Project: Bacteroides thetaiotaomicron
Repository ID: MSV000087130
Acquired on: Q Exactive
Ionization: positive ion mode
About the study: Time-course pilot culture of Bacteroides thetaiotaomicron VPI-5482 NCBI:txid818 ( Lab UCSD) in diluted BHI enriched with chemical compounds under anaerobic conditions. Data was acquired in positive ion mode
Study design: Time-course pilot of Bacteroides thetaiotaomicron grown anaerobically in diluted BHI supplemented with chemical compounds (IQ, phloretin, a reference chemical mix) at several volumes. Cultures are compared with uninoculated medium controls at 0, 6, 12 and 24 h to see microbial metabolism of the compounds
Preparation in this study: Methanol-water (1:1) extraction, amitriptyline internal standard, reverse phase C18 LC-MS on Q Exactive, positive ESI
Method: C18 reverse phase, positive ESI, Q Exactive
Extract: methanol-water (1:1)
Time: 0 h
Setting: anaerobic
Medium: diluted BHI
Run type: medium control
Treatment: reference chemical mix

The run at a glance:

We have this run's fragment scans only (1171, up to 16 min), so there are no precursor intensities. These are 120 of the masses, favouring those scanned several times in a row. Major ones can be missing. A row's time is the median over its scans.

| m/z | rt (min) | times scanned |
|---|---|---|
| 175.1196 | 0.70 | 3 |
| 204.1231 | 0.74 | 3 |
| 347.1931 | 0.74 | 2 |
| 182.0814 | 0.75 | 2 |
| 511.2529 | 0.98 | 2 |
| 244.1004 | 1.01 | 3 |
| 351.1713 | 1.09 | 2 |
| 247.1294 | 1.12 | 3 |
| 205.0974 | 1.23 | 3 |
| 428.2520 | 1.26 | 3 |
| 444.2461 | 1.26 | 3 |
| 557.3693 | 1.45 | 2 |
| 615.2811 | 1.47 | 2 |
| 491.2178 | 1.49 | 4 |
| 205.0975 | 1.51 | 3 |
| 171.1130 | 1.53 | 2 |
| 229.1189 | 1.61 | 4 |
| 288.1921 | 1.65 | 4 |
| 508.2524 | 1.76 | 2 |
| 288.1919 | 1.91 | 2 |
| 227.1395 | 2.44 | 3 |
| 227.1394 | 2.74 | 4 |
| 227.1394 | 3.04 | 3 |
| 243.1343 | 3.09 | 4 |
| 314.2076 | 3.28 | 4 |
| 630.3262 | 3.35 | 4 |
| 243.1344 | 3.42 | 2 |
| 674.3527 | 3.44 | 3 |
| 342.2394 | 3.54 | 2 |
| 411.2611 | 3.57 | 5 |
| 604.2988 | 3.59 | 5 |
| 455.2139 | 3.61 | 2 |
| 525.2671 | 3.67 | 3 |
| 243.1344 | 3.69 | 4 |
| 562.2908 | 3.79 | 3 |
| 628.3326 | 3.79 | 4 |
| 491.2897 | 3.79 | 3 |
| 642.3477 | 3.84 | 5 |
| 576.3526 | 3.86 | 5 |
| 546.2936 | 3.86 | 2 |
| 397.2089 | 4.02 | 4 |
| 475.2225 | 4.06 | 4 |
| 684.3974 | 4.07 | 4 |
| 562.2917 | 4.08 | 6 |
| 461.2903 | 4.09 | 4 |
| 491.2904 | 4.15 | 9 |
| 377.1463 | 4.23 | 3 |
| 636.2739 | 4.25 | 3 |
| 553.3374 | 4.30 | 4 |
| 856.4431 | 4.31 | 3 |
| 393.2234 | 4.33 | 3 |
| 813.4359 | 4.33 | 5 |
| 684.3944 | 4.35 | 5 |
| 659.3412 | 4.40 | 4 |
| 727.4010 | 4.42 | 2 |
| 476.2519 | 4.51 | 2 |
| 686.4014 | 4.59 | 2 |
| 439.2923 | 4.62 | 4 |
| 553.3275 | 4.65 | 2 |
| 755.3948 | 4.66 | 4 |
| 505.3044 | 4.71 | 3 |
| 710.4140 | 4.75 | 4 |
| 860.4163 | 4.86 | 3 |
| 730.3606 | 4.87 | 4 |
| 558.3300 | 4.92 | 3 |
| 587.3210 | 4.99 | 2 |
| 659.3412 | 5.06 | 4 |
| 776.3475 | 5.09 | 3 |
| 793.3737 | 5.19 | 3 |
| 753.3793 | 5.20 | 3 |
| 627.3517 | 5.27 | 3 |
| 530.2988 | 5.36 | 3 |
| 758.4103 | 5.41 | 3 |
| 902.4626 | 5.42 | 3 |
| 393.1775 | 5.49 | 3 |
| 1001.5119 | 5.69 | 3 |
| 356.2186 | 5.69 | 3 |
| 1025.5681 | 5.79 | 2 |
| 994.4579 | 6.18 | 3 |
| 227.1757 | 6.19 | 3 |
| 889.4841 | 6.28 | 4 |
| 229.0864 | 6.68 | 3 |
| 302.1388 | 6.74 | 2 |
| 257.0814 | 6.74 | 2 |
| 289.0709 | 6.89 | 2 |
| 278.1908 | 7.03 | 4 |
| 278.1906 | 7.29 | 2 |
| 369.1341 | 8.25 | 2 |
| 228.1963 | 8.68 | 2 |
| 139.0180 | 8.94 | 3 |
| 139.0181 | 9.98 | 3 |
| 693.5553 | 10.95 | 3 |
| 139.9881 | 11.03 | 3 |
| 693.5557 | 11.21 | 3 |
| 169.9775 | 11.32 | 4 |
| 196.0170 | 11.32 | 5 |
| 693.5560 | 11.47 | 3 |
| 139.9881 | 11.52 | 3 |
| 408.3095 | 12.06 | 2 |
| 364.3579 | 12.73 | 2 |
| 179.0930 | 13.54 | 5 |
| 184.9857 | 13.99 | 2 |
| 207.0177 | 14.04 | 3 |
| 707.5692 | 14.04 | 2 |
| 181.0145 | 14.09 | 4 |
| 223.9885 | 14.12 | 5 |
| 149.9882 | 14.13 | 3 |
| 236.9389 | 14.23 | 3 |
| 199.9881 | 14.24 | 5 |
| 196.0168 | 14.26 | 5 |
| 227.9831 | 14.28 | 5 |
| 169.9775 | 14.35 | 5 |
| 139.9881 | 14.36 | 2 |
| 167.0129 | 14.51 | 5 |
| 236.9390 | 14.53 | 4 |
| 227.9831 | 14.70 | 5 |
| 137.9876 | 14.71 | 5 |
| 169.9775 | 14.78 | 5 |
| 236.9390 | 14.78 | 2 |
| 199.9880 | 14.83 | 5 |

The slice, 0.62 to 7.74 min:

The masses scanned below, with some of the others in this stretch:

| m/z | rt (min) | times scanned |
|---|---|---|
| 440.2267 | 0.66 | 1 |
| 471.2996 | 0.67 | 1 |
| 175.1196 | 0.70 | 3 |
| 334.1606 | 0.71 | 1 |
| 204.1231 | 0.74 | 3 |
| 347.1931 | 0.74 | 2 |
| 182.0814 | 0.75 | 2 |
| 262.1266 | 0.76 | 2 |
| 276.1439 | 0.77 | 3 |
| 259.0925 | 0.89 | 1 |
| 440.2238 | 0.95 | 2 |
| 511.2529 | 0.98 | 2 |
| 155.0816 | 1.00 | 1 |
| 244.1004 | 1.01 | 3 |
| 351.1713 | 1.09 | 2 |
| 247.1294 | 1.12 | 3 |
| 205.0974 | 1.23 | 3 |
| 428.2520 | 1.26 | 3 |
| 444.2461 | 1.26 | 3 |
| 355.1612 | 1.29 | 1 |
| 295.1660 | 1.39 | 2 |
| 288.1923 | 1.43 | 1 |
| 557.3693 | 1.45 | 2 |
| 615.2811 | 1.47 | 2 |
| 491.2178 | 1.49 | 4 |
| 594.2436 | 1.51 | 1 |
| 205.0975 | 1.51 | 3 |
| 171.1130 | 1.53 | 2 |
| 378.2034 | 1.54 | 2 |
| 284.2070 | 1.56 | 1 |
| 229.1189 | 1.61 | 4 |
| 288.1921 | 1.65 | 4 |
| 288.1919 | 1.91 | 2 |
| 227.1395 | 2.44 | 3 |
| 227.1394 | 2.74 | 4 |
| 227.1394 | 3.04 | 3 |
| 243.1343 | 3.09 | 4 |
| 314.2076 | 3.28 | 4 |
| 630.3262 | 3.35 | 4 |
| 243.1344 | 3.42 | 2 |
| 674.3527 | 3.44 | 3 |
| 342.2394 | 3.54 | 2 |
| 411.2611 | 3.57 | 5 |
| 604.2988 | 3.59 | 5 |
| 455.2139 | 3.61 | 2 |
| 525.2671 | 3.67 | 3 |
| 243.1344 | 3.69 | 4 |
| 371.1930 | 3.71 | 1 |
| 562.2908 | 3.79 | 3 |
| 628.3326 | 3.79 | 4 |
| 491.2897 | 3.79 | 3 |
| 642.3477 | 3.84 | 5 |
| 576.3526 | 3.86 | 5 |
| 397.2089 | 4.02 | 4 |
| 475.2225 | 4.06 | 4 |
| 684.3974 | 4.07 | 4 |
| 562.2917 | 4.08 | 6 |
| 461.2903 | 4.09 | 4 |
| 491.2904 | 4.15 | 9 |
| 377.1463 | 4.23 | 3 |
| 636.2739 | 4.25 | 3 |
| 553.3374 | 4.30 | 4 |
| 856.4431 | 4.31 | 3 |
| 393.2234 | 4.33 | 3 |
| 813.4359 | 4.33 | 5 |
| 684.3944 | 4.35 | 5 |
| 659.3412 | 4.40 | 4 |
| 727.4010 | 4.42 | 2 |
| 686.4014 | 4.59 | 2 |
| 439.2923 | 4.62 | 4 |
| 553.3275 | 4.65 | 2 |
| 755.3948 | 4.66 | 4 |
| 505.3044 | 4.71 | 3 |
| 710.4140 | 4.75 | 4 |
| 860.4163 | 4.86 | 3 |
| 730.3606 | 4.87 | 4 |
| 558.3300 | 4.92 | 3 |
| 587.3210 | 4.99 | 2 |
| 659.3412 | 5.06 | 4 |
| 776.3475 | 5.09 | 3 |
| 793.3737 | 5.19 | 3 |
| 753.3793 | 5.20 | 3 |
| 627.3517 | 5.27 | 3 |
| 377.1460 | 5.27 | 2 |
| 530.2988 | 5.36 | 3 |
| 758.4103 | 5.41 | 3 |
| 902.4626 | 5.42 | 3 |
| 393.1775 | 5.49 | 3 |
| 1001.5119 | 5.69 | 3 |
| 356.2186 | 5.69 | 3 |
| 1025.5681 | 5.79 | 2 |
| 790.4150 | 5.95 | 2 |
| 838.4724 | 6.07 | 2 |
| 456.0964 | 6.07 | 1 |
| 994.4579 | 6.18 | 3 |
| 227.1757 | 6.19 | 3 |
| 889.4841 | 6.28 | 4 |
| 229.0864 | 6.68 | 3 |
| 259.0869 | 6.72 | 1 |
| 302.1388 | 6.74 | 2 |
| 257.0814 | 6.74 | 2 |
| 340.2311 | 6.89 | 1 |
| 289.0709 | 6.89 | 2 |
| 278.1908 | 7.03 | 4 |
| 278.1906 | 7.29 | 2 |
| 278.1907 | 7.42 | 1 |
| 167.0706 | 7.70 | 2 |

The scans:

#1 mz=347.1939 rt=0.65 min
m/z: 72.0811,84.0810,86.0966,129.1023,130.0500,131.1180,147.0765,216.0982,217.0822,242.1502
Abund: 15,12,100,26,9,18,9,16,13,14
Tentatively Ile-Gln-Ser, CCC(C)C(N)C(=O)NC(CCC(N)=O)C(=O)NC(CO)C(=O)O or a related isomer (C14H26N4O6, [M+H]+). Likely class: Polypeptides.
Possible structures for C14H26N4O6 [M+H]+ (probability): 0.20 Ile-Gln-Ser, CCC(C)C(N)C(=O)NC(CCC(N)=O)C(=O)NC(CO)C(=O)O | 0.12 Leu-Gln-Ser, CC(C)CC(N)C(=O)NC(CCC(N)=O)C(=O)NC(CO)C(=O)O | 0.68 none of these
Assigned peaks: 72.0811 C4H10N+ | 84.0810 C5H10N+ | 86.0966 C5H12N+ | 129.1023 C6H13N2O+ | 130.0500 C5H8NO3+ | 131.1180 C6H15N2O+ | 147.0765 C5H11N2O3+ | 216.0982 C8H14N3O4+ | 217.0822 C8H13N2O5+ | 242.1502 C11H20N3O3+

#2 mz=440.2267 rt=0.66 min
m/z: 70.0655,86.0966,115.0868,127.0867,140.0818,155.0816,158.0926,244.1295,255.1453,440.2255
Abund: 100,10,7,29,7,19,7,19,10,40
Ion C18H30N7O6+, likely [M+H]+ of C18H29N7O6; structure open. Likely class: Polypeptides. This scan alone may not settle the call.
Possible structures for C18H29N7O6 [M+H]+ (probability): 0.13 N=C(N)NCCCC(NC(=O)C1CCCN1C(=O)CNC(=O)C1CCC(=O)N1)C(=O)O (in silico) | 0.87 none of these
Assigned peaks: 70.0655 C4H8N+ | 86.0966 C5H12N+ | 115.0868 C5H11N2O+ | 127.0867 C6H11N2O+ | 140.0818 C6H10N3O+ | 155.0816 C7H11N2O2+ | 158.0926 C6H12N3O2+ | 244.1295 C10H18N3O4+ | 255.1453 C11H19N4O3+ | 440.2255 C18H30N7O6+ precursor

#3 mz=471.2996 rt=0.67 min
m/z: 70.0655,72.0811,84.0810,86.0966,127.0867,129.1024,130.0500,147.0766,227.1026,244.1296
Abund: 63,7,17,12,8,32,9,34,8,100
Low-mass fragments fit 147.0766 C5H11N2O3+, 130.0500 C5H8NO3+, 129.1024 C6H13N2O+, 127.0867 C6H11N2O+, 86.0966 C5H12N+, 84.0810 C5H10N+, 72.0811 C4H10N+, 70.0655 C4H8N+. Commonly read as 84.0810 (lysine or pipecolate immonium), 70.0655 (proline immonium), though other structures fit.

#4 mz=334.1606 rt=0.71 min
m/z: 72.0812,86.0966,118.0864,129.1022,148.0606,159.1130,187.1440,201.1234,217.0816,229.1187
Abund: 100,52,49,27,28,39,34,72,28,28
Best ion formula, uncertain: C13H24N3O7+. This scan alone may not settle the call.
Possible structures for C13H23N3O7 [M+H]+ (probability): 0.39 Val-Glu-Ser, CC(C)C(N)C(=O)NC(CCC(=O)O)C(=O)NC(CO)C(=O)O | 0.61 none of these
Assigned peaks: 72.0812 C4H10N+ | 86.0966 C5H12N+ | 118.0864 C5H12NO2+ | 129.1022 C6H13N2O+ | 148.0606 C5H10NO4+ | 159.1130 C7H15N2O2+ | 187.1440 C9H19N2O2+ | 201.1234 C9H17N2O3+ | 217.0816 C8H13N2O5+ | 229.1187 C10H17N2O4+

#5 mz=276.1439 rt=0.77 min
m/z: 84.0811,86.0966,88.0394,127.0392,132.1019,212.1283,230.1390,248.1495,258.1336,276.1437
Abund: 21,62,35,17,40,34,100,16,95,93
The ion is C11H19N5NaO2+. Likely class: Carboxylic acids and derivatives. This ion alone may not settle the call.
Assigned peaks: 84.0811 C5H10N+ | 86.0966 C5H12N+ | 88.0394 C3H6NO2+ | 127.0392 C7H6NNa+• | 132.1019 C6H14NO2+ | 248.1495 C10H19N5NaO+ (CO lost) | 258.1336 C11H17N5NaO+ (H2O lost) | 276.1437 C11H19N5NaO2+ precursor

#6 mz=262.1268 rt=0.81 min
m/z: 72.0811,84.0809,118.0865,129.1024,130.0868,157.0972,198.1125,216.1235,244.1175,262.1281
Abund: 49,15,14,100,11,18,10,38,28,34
Low-mass fragments fit 157.0972 C7H13N2O2+, 129.1024 C6H13N2O+, 118.0865 C5H12NO2+, 84.0809 C5H10N+, 72.0811 C4H10N+. Commonly read as 84.0809 (lysine or pipecolate immonium), though other structures fit.

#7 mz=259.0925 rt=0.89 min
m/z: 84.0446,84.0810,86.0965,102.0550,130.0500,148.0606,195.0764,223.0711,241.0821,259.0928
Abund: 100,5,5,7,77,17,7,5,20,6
The ion is C10H15N2O6+. Likely class: Carboxylic acids and derivatives.
Assigned peaks: 84.0446 C4H6NO+ | 84.0810 C5H10N+ | 86.0965 C5H12N+ | 102.0550 C4H8NO2+ | 130.0500 C5H8NO3+ | 148.0606 C5H10NO4+ | 195.0764 C9H11N2O3+ (CH2O2 + H2O lost) | 223.0711 C10H11N2O4+ (2 H2O lost) | 241.0821 C10H13N2O5+ (H2O lost) | 259.0928 C10H15N2O6+ precursor

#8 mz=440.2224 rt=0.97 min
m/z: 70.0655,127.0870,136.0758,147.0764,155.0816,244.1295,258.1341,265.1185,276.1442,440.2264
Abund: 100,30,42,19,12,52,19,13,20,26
Low-mass fragments fit 155.0816 C7H11N2O2+, 147.0764 C5H11N2O3+, 136.0758 C8H10NO+, 127.0870 C6H11N2O+, 70.0655 C4H8N+. Commonly read as 136.0758 (tyrosine immonium), 70.0655 (proline immonium), though other structures fit. Tentative formulas, best first: C21H34N3O5S+ 0.30.

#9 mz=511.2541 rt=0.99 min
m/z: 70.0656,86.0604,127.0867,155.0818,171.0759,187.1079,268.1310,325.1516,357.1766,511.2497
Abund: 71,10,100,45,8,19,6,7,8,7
Tentatively CC(NC(=O)C1CCCN1C(=O)CNC(=O)C1CC(O)CN1C(=O)C1CCCN1C(=O)CN)C(=O)O or a related isomer (C22H34N6O8, [M+H]+). Likely class: Polypeptides.
Assigned peaks: 70.0656 C4H8N+ | 86.0604 C4H8NO+ | 127.0867 C6H11N2O+ | 155.0818 C7H11N2O2+ | 171.0759 C7H11N2O3+ | 187.1079 C8H15N2O3+ | 325.1516 C14H21N4O5+ | 357.1766 C15H25N4O6+ | 511.2497 C22H35N6O8+ precursor

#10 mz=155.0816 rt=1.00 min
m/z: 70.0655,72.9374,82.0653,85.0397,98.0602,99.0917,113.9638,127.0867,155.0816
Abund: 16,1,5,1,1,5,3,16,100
The ion is C7H11N2O2+. Likely class: Carboxylic acids and derivatives. May be an in-source fragment.
Assigned peaks: 70.0655 C4H8N+ (C3H3NO2 lost) | 82.0653 C5H8N+ (C2H3NO2 lost) | 98.0602 C5H8NO+ (C2H3NO lost) | 99.0917 C5H11N2+ (C2O2 lost) | 127.0867 C6H11N2O+ (CO lost) | 155.0816 C7H11N2O2+ precursor

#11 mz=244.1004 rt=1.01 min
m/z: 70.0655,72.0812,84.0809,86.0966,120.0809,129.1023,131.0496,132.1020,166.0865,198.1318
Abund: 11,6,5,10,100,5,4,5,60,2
Tentative formulas, best first: C11H18NO3S+ 0.79. If right, neutral C11H17NO3S, [M+H]+. Under C11H18NO3S+: assigned ions: 166.0865 C9H12NO2+, 132.1020 C6H14NO2+, 120.0809 C8H10N+, 86.0966 C5H12N+, 84.0809 C5H10N+, 72.0812 C4H10N+, 70.0655 C4H8N+.

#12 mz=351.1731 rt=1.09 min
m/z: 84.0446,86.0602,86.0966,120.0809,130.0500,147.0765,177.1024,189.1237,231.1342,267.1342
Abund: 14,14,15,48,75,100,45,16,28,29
Low-mass fragments fit 147.0765 C5H11N2O3+, 130.0500 C5H8NO3+, 120.0809 C8H10N+, 86.0966 C5H12N+, 86.0602 C4H8NO+, 84.0446 C4H6NO+. Commonly read as 120.0809 (phenylalanine immonium), though other structures fit. Tentative formulas, best first: C18H27N2O3S+ 0.13.

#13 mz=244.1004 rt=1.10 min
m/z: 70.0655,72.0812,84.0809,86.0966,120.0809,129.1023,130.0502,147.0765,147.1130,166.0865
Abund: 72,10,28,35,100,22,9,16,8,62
Tentative formulas, best first: C11H18NO3S+ 0.73. If right, neutral C11H17NO3S, [M+H]+. Under C11H18NO3S+: fragments: 166.0865 C9H12NO2+, 130.0502 C5H8NO3+, 120.0809 C8H10N+, 86.0966 C5H12N+, 84.0809 C5H10N+, 72.0812 C4H10N+, 70.0655 C4H8N+.

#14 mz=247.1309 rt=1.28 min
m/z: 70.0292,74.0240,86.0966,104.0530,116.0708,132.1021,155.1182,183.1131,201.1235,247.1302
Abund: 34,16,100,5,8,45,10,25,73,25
Best ion formula, uncertain: C11H15N6O+. May be an in-source fragment.

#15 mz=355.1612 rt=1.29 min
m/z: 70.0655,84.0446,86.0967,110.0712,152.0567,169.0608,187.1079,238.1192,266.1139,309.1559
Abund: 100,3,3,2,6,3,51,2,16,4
Ion C15H23N4O6+, likely [M+H]+ of C15H22N4O6; structure open. Likely class: Polypeptides.
Possible structures for C15H22N4O6 [M+H]+ (probability): 0.21 CC(NC(=O)C1CCCN1C(=O)CNC(=O)C1CCC(=O)N1)C(=O)O (in silico) | 0.79 none of these
Assigned peaks: 70.0655 C4H8N+ | 187.1079 C8H15N2O3+ | 266.1139 C12H16N3O4+ (C3H7NO2 lost)

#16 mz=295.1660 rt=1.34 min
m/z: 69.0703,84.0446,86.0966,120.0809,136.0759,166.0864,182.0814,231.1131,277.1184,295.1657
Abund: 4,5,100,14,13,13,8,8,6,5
Tentatively H-Leu-Tyr-OH, CC(C)CC(N)C(=O)NC(Cc1ccc(O)cc1)C(=O)O or a related isomer (C15H22N2O4, [M+H]+). Likely class: Carboxylic acids and derivatives.
Assigned peaks: 84.0446 C4H6NO+ | 86.0966 C5H12N+ | 120.0809 C8H10N+ | 136.0759 C8H10NO+ | 166.0864 C9H12NO2+ | 182.0814 C9H12NO3+ | 231.1131 C13H15N2O2+ | 295.1657 C15H23N2O4+ precursor

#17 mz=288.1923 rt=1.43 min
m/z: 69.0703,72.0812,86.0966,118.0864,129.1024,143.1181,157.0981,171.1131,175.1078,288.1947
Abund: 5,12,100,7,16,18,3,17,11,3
Tentatively Ile-Gly-Val, CCC(C)C(N)C(=O)NCC(=O)NC(C(=O)O)C(C)C or a related isomer (C13H25N3O4, [M+H]+). Likely class: Polypeptides.
Assigned peaks: 69.0703 C5H9+ | 72.0812 C4H10N+ | 86.0966 C5H12N+ | 118.0864 C5H12NO2+ | 129.1024 C6H13N2O+ | 143.1181 C7H15N2O+ | 171.1131 C8H15N2O2+ | 175.1078 C7H15N2O3+ | 288.1947 C13H26N3O4+ precursor

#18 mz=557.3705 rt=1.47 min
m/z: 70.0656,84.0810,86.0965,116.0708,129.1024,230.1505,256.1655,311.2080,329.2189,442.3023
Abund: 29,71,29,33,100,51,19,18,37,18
Low-mass fragments fit 129.1024 C6H13N2O+, 116.0708 C5H10NO2+, 86.0965 C5H12N+, 84.0810 C5H10N+, 70.0656 C4H8N+. Commonly read as 86.0965 (leucine or isoleucine immonium), 84.0810 (lysine or pipecolate immonium), 70.0656 (proline immonium), though other structures fit. Tentative formulas, best first: C31H49N4O5+ 0.19.

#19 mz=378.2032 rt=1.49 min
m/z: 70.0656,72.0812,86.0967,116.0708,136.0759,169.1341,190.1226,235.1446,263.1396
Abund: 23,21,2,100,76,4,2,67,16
Ion C19H28N3O5+, likely [M+H]+ of C19H27N3O5; structure open. Likely class: Carboxylic acids and derivatives.
Possible structures for C19H27N3O5 [M+H]+ (probability): 0.27 Val-Tyr-Pro, CC(C)C(N)C(=O)NC(Cc1ccc(O)cc1)C(=O)N1CCCC1C(=O)O | 0.20 Tyr-Val-Pro, CC(C)C(NC(=O)C(N)Cc1ccc(O)cc1)C(=O)N1CCCC1C(=O)O | 0.53 none of these
Assigned peaks: 70.0656 C4H8N+ | 72.0812 C4H10N+ | 116.0708 C5H10NO2+ | 136.0759 C8H10NO+ | 169.1341 C9H17N2O+ | 235.1446 C13H19N2O2+ | 263.1396 C14H19N2O3+

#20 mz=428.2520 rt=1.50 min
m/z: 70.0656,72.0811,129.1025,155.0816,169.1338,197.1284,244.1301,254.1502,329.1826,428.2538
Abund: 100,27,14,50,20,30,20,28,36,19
Tentatively CC(C)C(N)C(=O)N1CCCC1C(=O)NCC(=O)NC(C(=O)NCC(=O)O)C(C)C or a related isomer (C19H33N5O6, [M+H]+). Likely class: Polypeptides. This scan alone may not settle the call.
Assigned peaks: 70.0656 C4H8N+ | 72.0811 C4H10N+ | 129.1025 C6H13N2O+ | 155.0816 C7H11N2O2+ | 169.1338 C9H17N2O+ | 197.1284 C10H17N2O2+ | 244.1301 C10H18N3O4+ | 254.1502 C12H20N3O3+ | 329.1826 C14H25N4O5+ (C5H9NO lost) | 428.2538 C19H34N5O6+ precursor

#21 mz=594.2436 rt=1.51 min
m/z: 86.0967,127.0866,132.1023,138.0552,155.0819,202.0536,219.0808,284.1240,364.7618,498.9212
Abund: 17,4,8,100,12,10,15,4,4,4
Best ion formula, uncertain: C23H40N5O11S+.
Assigned peaks: 86.0967 C5H12N+ | 127.0866 C6H11N2O+ | 132.1023 C6H14NO2+ | 138.0552 C7H8NO2+ | 155.0819 C7H11N2O2+ | 202.0536 C8H12NO3S+

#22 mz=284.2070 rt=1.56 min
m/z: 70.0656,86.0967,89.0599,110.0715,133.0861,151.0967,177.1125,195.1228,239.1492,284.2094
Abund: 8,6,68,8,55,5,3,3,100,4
Ion C12H30NO6+, likely [M+NH4]+ of C12H26O6; structure open. Likely class: Organooxygen compounds.
Possible structures for C12H26O6 [M+NH4]+ (probability): 0.54 3,6,9,12,15-Pentaoxaheptadecan-1-ol, CCOCCOCCOCCOCCOCCO | 0.46 none of these
Assigned peaks: 89.0599 C4H9O2+ | 133.0861 C6H13O3+ | 151.0967 C6H15O4+ | 239.1492 C10H23O6+ (C2H7N lost) | 284.2094 C12H30NO6+ precursor

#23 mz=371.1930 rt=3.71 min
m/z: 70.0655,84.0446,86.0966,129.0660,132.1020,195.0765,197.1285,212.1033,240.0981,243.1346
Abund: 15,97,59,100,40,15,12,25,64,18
Ion C16H27N4O6+, likely [M+H]+ of C16H26N4O6; structure open.
Possible structures for C16H26N4O6 [M+H]+ (probability): 0.09 CC(C)CC(NC(=O)C(CCC(N)=O)NC(=O)C1CCC(=O)N1)C(=O)O (in silico) | 0.03 CCC(C)C(NC(=O)C(CCC(N)=O)NC(=O)C1CCC(=O)N1)C(=O)O (in silico) | 0.88 none of these
Assigned peaks: 70.0655 C4H8N+ | 84.0446 C4H6NO+ | 86.0966 C5H12N+ | 129.0660 C5H9N2O2+ | 132.1020 C6H14NO2+ | 195.0765 C9H11N2O3+ | 197.1285 C10H17N2O2+ | 212.1033 C9H14N3O3+ | 240.0981 C10H14N3O4+ | 243.1346 C11H19N2O4+

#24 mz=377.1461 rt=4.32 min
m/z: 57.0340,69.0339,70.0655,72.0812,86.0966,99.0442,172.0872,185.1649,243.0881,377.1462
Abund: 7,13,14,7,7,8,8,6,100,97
[M+H]+ of Riboflavin (C17H20N4O6); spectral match. Cc1cc2nc3c(=O)[nH]c(=O)nc-3n(CC(O)C(O)C(O)CO)c2cc1C. (Organoheterocyclic compounds > Pteridines and derivatives).
Assigned peaks: 57.0340 C3H5O+ | 69.0339 C4H5O+ | 99.0442 C5H7O2+ | 172.0872 C10H10N3+ | 243.0881 C12H11N4O2+ | 377.1462 C17H21N4O6+ precursor

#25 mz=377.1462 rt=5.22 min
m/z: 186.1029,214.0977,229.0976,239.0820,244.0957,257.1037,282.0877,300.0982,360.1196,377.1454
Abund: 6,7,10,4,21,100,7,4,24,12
The ion is C17H21N4O6+. Likely class: Pteridines and derivatives.
Assigned peaks: 186.1029 C11H12N3+ | 214.0977 C12H12N3O+ | 229.0976 C13H13N2O2+ | 244.0957 C12H12N4O2+• | 257.1037 C13H13N4O2+ | 282.0877 C15H12N3O3+ | 360.1196 C17H18N3O6+ (NH3 lost) | 377.1454 C17H21N4O6+ precursor

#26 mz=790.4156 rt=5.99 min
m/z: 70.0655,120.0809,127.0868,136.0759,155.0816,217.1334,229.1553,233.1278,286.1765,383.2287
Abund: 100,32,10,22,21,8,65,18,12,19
Tentatively CCC(C)C(NC(=O)C1CCCN1C(=O)CNC(=O)C1CCCN1C(=O)C(Cc1ccccc1)NC(=O)C1CCCN1C(=O)C(N)Cc1ccc(O)cc1)C(=O)O or a related isomer (C41H55N7O9, [M+H]+).
Assigned peaks: 70.0655 C4H8N+ | 120.0809 C8H10N+ | 127.0868 C6H11N2O+ | 136.0759 C8H10NO+ | 155.0816 C7H11N2O2+ | 217.1334 C13H17N2O+ | 229.1553 C11H21N2O3+ | 233.1278 C13H17N2O2+ | 286.1765 C13H24N3O4+

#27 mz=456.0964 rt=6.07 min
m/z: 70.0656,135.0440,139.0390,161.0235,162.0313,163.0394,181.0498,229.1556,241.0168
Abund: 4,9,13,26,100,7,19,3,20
Formula only (level 4): C19H18O10S, [M+NH4]+.
Assigned peaks: 135.0440 C8H7O2+ | 139.0390 C7H7O3+ | 161.0235 C9H5O3+ | 162.0313 C9H6O3+• | 163.0394 C9H7O3+ | 181.0498 C9H9O4+ | 241.0168 C10H9O5S+

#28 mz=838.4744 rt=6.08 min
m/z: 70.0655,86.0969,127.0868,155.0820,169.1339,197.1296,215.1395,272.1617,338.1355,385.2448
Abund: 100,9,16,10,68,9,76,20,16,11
Low-mass fragments fit 169.1339 C9H17N2O+, 155.0820 C7H11N2O2+, 127.0868 C6H11N2O+, 86.0969 C5H12N+, 70.0655 C4H8N+. Commonly read as 70.0655 (proline immonium), though other structures fit.

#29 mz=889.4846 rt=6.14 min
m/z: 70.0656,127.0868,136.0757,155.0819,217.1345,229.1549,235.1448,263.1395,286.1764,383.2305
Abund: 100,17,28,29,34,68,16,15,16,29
Tentatively CCC(C)C(NC(=O)C1CCCN1C(=O)CNC(=O)C1CCCN1C(=O)C(Cc1ccccc1)NC(=O)C1CCCN1C(=O)C(Cc1ccc(O)cc1)NC(=O)C(N)C(C)C)C(=O)O or a related isomer (C46H64N8O10, [M+H]+). Likely class: Carboxylic acids and derivatives.
Possible structures for C46H64N8O10 [M+H]+ (probability): 0.23 CCC(C)C(NC(=O)C1CCCN1C(=O)CNC(=O)C1CCCN1C(=O)C(Cc1ccccc1)NC(=O)C1CCCN1C(=O)C(Cc1ccc(O)cc1)NC(=O)C(N)C(C)C)C(=O)O | 0.03 CCC(C)C(NC(=O)C1CCCN1C(=O)CNC(=O)C1CCCN1C(=O)C(Cc1ccccc1)NC(=O)C1CCCN1C(=O)C(NC(=O)C(N)Cc1ccc(O)cc1)C(C)C)C(=O)O (in silico) | 0.74 none of these
Assigned peaks: 70.0656 C4H8N+ | 127.0868 C6H11N2O+ | 136.0757 C8H10NO+ | 155.0819 C7H11N2O2+ | 217.1345 C13H17N2O+ | 229.1549 C11H21N2O3+ | 235.1448 C13H19N2O2+ | 263.1395 C14H19N2O3+ | 286.1764 C13H24N3O4+

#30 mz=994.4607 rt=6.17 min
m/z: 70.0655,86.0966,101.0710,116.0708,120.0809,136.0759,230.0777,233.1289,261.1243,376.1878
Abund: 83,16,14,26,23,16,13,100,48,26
Low-mass fragments fit 136.0759 C8H10NO+, 120.0809 C8H10N+, 116.0708 C5H10NO2+, 101.0710 C4H9N2O+, 86.0966 C5H12N+, 70.0655 C4H8N+. Commonly read as 136.0759 (tyrosine immonium), 120.0809 (phenylalanine immonium), 70.0655 (proline immonium), though other structures fit.

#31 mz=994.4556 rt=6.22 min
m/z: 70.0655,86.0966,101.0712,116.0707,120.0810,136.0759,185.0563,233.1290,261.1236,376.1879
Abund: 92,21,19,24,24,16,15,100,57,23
Low-mass fragments fit 136.0759 C8H10NO+, 120.0810 C8H10N+, 116.0707 C5H10NO2+, 101.0712 C4H9N2O+, 86.0966 C5H12N+, 70.0655 C4H8N+. Commonly read as 136.0759 (tyrosine immonium), 120.0810 (phenylalanine immonium), 86.0966 (leucine or isoleucine immonium), though other structures fit.

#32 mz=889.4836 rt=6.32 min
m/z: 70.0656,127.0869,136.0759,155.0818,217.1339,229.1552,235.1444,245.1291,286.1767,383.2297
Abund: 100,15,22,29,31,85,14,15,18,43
Tentatively CCC(C)C(NC(=O)C1CCCN1C(=O)CNC(=O)C1CCCN1C(=O)C(Cc1ccccc1)NC(=O)C1CCCN1C(=O)C(Cc1ccc(O)cc1)NC(=O)C(N)C(C)C)C(=O)O or a related isomer (C46H64N8O10, [M+H]+). Likely class: Carboxylic acids and derivatives.
Possible structures for C46H64N8O10 [M+H]+ (probability): 0.23 CCC(C)C(NC(=O)C1CCCN1C(=O)CNC(=O)C1CCCN1C(=O)C(Cc1ccccc1)NC(=O)C1CCCN1C(=O)C(Cc1ccc(O)cc1)NC(=O)C(N)C(C)C)C(=O)O | 0.03 CCC(C)C(NC(=O)C1CCCN1C(=O)CNC(=O)C1CCCN1C(=O)C(Cc1ccccc1)NC(=O)C1CCCN1C(=O)C(NC(=O)C(N)Cc1ccc(O)cc1)C(C)C)C(=O)O (in silico) | 0.74 none of these
Assigned peaks: 70.0656 C4H8N+ | 127.0869 C6H11N2O+ | 136.0759 C8H10NO+ | 155.0818 C7H11N2O2+ | 217.1339 C13H17N2O+ | 229.1552 C11H21N2O3+ | 235.1444 C13H19N2O2+ | 245.1291 C14H17N2O2+ | 286.1767 C13H24N3O4+

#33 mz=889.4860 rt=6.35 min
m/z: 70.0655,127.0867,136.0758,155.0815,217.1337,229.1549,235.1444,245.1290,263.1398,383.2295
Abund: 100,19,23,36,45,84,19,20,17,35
Tentatively CCC(C)C(NC(=O)C1CCCN1C(=O)CNC(=O)C1CCCN1C(=O)C(Cc1ccccc1)NC(=O)C1CCCN1C(=O)C(Cc1ccc(O)cc1)NC(=O)C(N)C(C)C)C(=O)O or a related isomer (C46H64N8O10, [M+H]+). Likely class: Carboxylic acids and derivatives.
Possible structures for C46H64N8O10 [M+H]+ (probability): 0.23 CCC(C)C(NC(=O)C1CCCN1C(=O)CNC(=O)C1CCCN1C(=O)C(Cc1ccccc1)NC(=O)C1CCCN1C(=O)C(Cc1ccc(O)cc1)NC(=O)C(N)C(C)C)C(=O)O | 0.03 CCC(C)C(NC(=O)C1CCCN1C(=O)CNC(=O)C1CCCN1C(=O)C(Cc1ccccc1)NC(=O)C1CCCN1C(=O)C(NC(=O)C(N)Cc1ccc(O)cc1)C(C)C)C(=O)O (in silico) | 0.74 none of these
Assigned peaks: 70.0655 C4H8N+ | 127.0867 C6H11N2O+ | 136.0758 C8H10NO+ | 155.0815 C7H11N2O2+ | 217.1337 C13H17N2O+ | 229.1549 C11H21N2O3+ | 235.1444 C13H19N2O2+ | 245.1290 C14H17N2O2+ | 263.1398 C14H19N2O3+

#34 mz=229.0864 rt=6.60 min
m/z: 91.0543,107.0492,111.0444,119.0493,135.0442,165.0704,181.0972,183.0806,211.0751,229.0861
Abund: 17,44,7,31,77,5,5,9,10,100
Likely O=C1C=C(C=Cc2ccc(O)cc2)C=C(O)C1 (C14H12O3, [M+H]+). Likely class: Stilbenes.
Possible structures for C14H12O3 [M+H]+ (probability): 0.75 O=C1C=C(C=Cc2ccc(O)cc2)C=C(O)C1 | 0.25 none of these
Assigned peaks: 91.0543 C7H7+ benzyl/tropylium | 107.0492 C7H7O+ | 111.0444 C6H7O2+ | 119.0493 C8H7O+ | 135.0442 C8H7O2+ (C6H6O lost) | 165.0704 C13H9+ (CH2O2 + H2O lost) | 183.0806 C13H11O+ (CH2O2 lost) | 211.0751 C14H11O2+ (H2O lost) | 229.0861 C14H13O3+ precursor

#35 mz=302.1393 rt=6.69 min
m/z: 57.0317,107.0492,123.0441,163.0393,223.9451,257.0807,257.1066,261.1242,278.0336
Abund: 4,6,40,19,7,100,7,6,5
Losses from the precursor: C2H7N to 257.0807. Tentative formulas, best first: C17H20NO4+ 0.88. If right, neutral C17H19NO4, [M+H]+. Under C17H20NO4+: fragments: 257.0807 C15H13O4+, 163.0393 C9H7O3+, 123.0441 C7H7O2+, 107.0492 C7H7O+.

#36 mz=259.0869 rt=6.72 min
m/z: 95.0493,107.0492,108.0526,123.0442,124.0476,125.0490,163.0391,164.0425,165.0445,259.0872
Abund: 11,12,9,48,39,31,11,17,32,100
Low-mass fragments fit 107.0492 C7H7O+, 95.0493 C6H7O+.

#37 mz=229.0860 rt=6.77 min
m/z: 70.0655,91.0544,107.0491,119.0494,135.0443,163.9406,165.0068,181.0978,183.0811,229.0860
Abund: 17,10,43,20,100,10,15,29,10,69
Low-mass fragments fit 107.0491 C7H7O+, 91.0544 C7H7+, 70.0655 C4H8N+. Commonly read as 70.0655 (proline immonium), though other structures fit.

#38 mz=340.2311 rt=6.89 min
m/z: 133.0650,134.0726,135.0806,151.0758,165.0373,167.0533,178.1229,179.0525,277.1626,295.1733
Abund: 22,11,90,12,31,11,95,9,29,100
Ion C19H34NO2S+, likely [M+H]+ of C19H33NO2S; structure open.
Assigned peaks: 133.0650 C9H9O+ | 134.0726 C9H10O+• | 135.0806 C9H11O+ | 151.0758 C9H11O2+ | 165.0373 C9H9OS+ | 167.0533 C9H11OS+ | 178.1229 C11H16NO+ | 179.0525 C10H11OS+ | 277.1626 C17H25OS+ | 295.1733 C17H27O2S+ (C2H7N lost)

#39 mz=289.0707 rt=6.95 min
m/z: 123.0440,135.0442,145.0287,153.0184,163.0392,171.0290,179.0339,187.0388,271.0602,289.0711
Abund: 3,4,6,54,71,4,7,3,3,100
Likely Eriodictyol, O=C1CC(c2ccc(O)c(O)c2)Oc2cc(O)cc(O)c21 or a close isomer (C15H12O6, [M+H]+). Likely class: Linear 1,3-diarylpropanoids.
Possible structures for C15H12O6 [M+H]+ (probability): 0.47 Eriodictyol, O=C1CC(c2ccc(O)c(O)c2)Oc2cc(O)cc(O)c21 | 0.22 2',3,4,4',6'-pentahydroxychalcone, O=C(C=Cc1ccc(O)c(O)c1)c1c(O)cc(O)cc1O | 0.31 none of these
Assigned peaks: 135.0442 C8H7O2+ | 145.0287 C9H5O2+ | 153.0184 C7H5O4+ | 163.0392 C9H7O3+ | 171.0290 C7H7O5+ | 179.0339 C9H7O4+ | 187.0388 C11H7O3+ | 289.0711 C15H13O6+ precursor

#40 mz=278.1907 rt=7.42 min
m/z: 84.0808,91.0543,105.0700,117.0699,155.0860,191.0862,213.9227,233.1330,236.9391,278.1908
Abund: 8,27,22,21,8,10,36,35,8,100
The ion is C20H24N+. Likely class: Dibenzocycloheptenes.
Assigned peaks: 84.0808 C5H10N+ | 91.0543 C7H7+ | 105.0700 C8H9+ | 117.0699 C9H9+ | 155.0860 C12H11+ | 191.0862 C15H11+ (C5H13N lost) | 233.1330 C18H17+ (C2H7N lost) | 278.1908 C20H24N+ precursor

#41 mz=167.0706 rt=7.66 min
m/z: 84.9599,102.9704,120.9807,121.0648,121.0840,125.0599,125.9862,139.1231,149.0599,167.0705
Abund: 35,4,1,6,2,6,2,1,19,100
The ion is C9H11O3+.

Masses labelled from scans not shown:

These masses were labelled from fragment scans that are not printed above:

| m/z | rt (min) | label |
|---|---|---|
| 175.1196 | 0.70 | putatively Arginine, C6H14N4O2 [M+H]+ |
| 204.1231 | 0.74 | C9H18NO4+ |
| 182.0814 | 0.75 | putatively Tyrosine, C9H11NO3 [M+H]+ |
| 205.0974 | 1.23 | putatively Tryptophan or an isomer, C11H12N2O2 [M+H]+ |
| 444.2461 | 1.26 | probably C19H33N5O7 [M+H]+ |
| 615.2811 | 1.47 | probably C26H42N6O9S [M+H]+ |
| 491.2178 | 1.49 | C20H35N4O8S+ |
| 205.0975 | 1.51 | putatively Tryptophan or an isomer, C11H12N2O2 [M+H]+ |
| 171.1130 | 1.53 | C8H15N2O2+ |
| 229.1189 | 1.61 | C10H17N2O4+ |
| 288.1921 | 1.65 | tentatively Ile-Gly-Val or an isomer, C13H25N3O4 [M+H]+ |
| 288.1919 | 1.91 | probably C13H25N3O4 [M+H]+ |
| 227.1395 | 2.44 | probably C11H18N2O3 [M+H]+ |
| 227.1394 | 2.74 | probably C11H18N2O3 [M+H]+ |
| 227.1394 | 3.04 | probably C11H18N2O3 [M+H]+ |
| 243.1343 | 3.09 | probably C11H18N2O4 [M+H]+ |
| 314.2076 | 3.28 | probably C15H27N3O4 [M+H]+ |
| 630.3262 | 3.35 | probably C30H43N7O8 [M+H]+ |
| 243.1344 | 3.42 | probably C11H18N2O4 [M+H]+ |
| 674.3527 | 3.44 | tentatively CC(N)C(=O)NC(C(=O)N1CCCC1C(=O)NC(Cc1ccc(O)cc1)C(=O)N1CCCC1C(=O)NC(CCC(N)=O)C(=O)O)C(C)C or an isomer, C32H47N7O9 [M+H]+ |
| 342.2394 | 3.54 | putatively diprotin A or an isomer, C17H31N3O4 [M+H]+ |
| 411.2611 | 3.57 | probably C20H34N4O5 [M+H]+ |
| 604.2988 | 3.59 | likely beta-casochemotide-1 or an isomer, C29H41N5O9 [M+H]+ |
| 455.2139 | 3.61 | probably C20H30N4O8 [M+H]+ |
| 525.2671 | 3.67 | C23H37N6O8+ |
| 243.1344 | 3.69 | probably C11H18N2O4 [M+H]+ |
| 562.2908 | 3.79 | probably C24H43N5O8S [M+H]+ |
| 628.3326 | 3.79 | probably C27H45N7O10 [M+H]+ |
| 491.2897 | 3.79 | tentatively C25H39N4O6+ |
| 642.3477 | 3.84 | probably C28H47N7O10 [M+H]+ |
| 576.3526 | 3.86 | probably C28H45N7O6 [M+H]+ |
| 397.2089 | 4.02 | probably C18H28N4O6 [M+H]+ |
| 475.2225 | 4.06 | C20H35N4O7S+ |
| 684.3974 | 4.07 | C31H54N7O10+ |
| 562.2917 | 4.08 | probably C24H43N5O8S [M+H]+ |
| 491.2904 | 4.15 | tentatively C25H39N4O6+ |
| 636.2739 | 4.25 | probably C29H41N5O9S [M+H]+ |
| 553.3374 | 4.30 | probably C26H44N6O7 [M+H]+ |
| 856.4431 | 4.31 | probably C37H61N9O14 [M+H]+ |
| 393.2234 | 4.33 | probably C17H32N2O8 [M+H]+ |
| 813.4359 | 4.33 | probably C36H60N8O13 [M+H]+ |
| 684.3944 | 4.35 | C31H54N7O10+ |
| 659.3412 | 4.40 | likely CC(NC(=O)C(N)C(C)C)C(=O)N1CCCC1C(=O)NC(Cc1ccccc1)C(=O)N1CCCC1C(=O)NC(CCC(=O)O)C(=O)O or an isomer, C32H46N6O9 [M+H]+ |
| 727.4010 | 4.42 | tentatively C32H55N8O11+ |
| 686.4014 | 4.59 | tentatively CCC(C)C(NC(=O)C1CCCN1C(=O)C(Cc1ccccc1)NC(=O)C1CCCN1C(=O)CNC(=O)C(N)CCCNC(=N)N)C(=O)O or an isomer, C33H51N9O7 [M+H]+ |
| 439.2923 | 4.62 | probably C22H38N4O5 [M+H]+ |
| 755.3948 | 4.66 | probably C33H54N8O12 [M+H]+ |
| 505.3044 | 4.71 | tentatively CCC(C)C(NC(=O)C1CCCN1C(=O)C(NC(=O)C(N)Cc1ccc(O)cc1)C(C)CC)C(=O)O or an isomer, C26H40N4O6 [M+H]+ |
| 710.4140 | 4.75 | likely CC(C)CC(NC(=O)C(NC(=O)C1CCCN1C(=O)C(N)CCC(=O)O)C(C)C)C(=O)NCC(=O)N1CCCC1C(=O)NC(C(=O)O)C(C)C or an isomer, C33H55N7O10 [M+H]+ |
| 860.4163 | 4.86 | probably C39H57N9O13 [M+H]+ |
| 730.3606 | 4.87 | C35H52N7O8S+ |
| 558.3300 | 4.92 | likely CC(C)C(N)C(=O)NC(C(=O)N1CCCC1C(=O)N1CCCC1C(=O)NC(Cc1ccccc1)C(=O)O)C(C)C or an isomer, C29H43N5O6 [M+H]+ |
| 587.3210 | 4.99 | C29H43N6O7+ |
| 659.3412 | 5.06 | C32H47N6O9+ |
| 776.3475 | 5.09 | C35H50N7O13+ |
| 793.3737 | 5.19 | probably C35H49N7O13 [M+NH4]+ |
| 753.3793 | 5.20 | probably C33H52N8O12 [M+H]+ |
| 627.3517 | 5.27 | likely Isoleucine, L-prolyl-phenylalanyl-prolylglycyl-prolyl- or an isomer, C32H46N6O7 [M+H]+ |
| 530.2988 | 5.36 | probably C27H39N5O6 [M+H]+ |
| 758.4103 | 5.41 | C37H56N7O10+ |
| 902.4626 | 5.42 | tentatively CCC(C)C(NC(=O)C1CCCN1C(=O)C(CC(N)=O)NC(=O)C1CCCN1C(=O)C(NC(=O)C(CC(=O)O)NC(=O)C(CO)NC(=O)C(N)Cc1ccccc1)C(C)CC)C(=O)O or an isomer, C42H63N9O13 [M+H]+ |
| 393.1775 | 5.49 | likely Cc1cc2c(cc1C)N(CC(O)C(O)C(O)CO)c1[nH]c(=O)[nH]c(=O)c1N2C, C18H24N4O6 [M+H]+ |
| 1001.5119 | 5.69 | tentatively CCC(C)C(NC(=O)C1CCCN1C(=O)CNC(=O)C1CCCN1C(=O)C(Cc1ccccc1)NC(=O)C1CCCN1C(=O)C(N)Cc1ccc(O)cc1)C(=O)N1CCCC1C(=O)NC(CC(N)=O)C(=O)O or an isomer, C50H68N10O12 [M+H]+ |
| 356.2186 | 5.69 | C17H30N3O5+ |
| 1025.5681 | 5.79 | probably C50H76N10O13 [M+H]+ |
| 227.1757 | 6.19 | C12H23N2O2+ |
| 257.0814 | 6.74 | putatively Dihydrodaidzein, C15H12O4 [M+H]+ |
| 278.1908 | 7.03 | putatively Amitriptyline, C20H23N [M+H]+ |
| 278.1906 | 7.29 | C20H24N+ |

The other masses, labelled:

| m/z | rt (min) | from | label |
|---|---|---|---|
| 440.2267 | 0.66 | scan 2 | probably C18H29N7O6 [M+H]+ |
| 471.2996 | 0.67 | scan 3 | not assigned |
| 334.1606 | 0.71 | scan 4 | tentatively C13H24N3O7+ |
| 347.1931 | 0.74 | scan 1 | tentatively Ile-Gln-Ser or an isomer, C14H26N4O6 [M+H]+ |
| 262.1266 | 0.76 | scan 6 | not assigned |
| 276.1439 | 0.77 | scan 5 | probably C11H19N5NaO2+ |
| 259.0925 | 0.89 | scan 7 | C10H15N2O6+ |
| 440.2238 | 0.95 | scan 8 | not assigned |
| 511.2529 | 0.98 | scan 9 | tentatively CC(NC(=O)C1CCCN1C(=O)CNC(=O)C1CC(O)CN1C(=O)C1CCCN1C(=O)CN)C(=O)O or an isomer, C22H34N6O8 [M+H]+ |
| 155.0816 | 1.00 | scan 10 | C7H11N2O2+ |
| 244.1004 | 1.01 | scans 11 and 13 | not assigned |
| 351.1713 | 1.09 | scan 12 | not assigned |
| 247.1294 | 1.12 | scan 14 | tentatively C11H15N6O+ |
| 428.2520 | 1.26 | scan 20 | tentatively CC(C)C(N)C(=O)N1CCCC1C(=O)NCC(=O)NC(C(=O)NCC(=O)O)C(C)C or an isomer, C19H33N5O6 [M+H]+ |
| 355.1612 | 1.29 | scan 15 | probably C15H22N4O6 [M+H]+ |
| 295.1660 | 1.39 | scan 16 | tentatively H-Leu-Tyr-OH or an isomer, C15H22N2O4 [M+H]+ |
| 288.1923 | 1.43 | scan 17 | tentatively Ile-Gly-Val or an isomer, C13H25N3O4 [M+H]+ |
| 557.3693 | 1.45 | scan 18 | not assigned |
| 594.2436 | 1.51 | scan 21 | tentatively C23H40N5O11S+ |
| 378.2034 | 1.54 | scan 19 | probably C19H27N3O5 [M+H]+ |
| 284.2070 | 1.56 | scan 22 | probably C12H26O6 [M+NH4]+ |
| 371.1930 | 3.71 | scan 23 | probably C16H26N4O6 [M+H]+ |
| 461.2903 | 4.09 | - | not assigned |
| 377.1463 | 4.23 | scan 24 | putatively Riboflavin, C17H20N4O6 [M+H]+ |
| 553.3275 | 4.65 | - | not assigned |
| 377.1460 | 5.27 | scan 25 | C17H21N4O6+ |
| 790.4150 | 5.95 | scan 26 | tentatively CCC(C)C(NC(=O)C1CCCN1C(=O)CNC(=O)C1CCCN1C(=O)C(Cc1ccccc1)NC(=O)C1CCCN1C(=O)C(N)Cc1ccc(O)cc1)C(=O)O or an isomer, C41H55N7O9 [M+H]+ |
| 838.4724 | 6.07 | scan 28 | not assigned |
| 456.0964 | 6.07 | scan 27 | probably C19H18O10S [M+NH4]+ |
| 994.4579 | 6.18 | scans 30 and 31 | not assigned |
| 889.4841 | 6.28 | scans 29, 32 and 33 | tentatively CCC(C)C(NC(=O)C1CCCN1C(=O)CNC(=O)C1CCCN1C(=O)C(Cc1ccccc1)NC(=O)C1CCCN1C(=O)C(Cc1ccc(O)cc1)NC(=O)C(N)C(C)C)C(=O)O or an isomer, C46H64N8O10 [M+H]+ |
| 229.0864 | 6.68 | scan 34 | likely O=C1C=C(C=Cc2ccc(O)cc2)C=C(O)C1, C14H12O3 [M+H]+ |
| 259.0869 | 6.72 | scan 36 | not assigned |
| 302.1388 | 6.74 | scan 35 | not assigned |
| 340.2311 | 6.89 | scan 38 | probably C19H33NO2S [M+H]+ |
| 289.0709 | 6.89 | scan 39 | likely Eriodictyol or an isomer, C15H12O6 [M+H]+ |
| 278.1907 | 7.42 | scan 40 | C20H24N+ |
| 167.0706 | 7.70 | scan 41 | probably C9H11O3+ |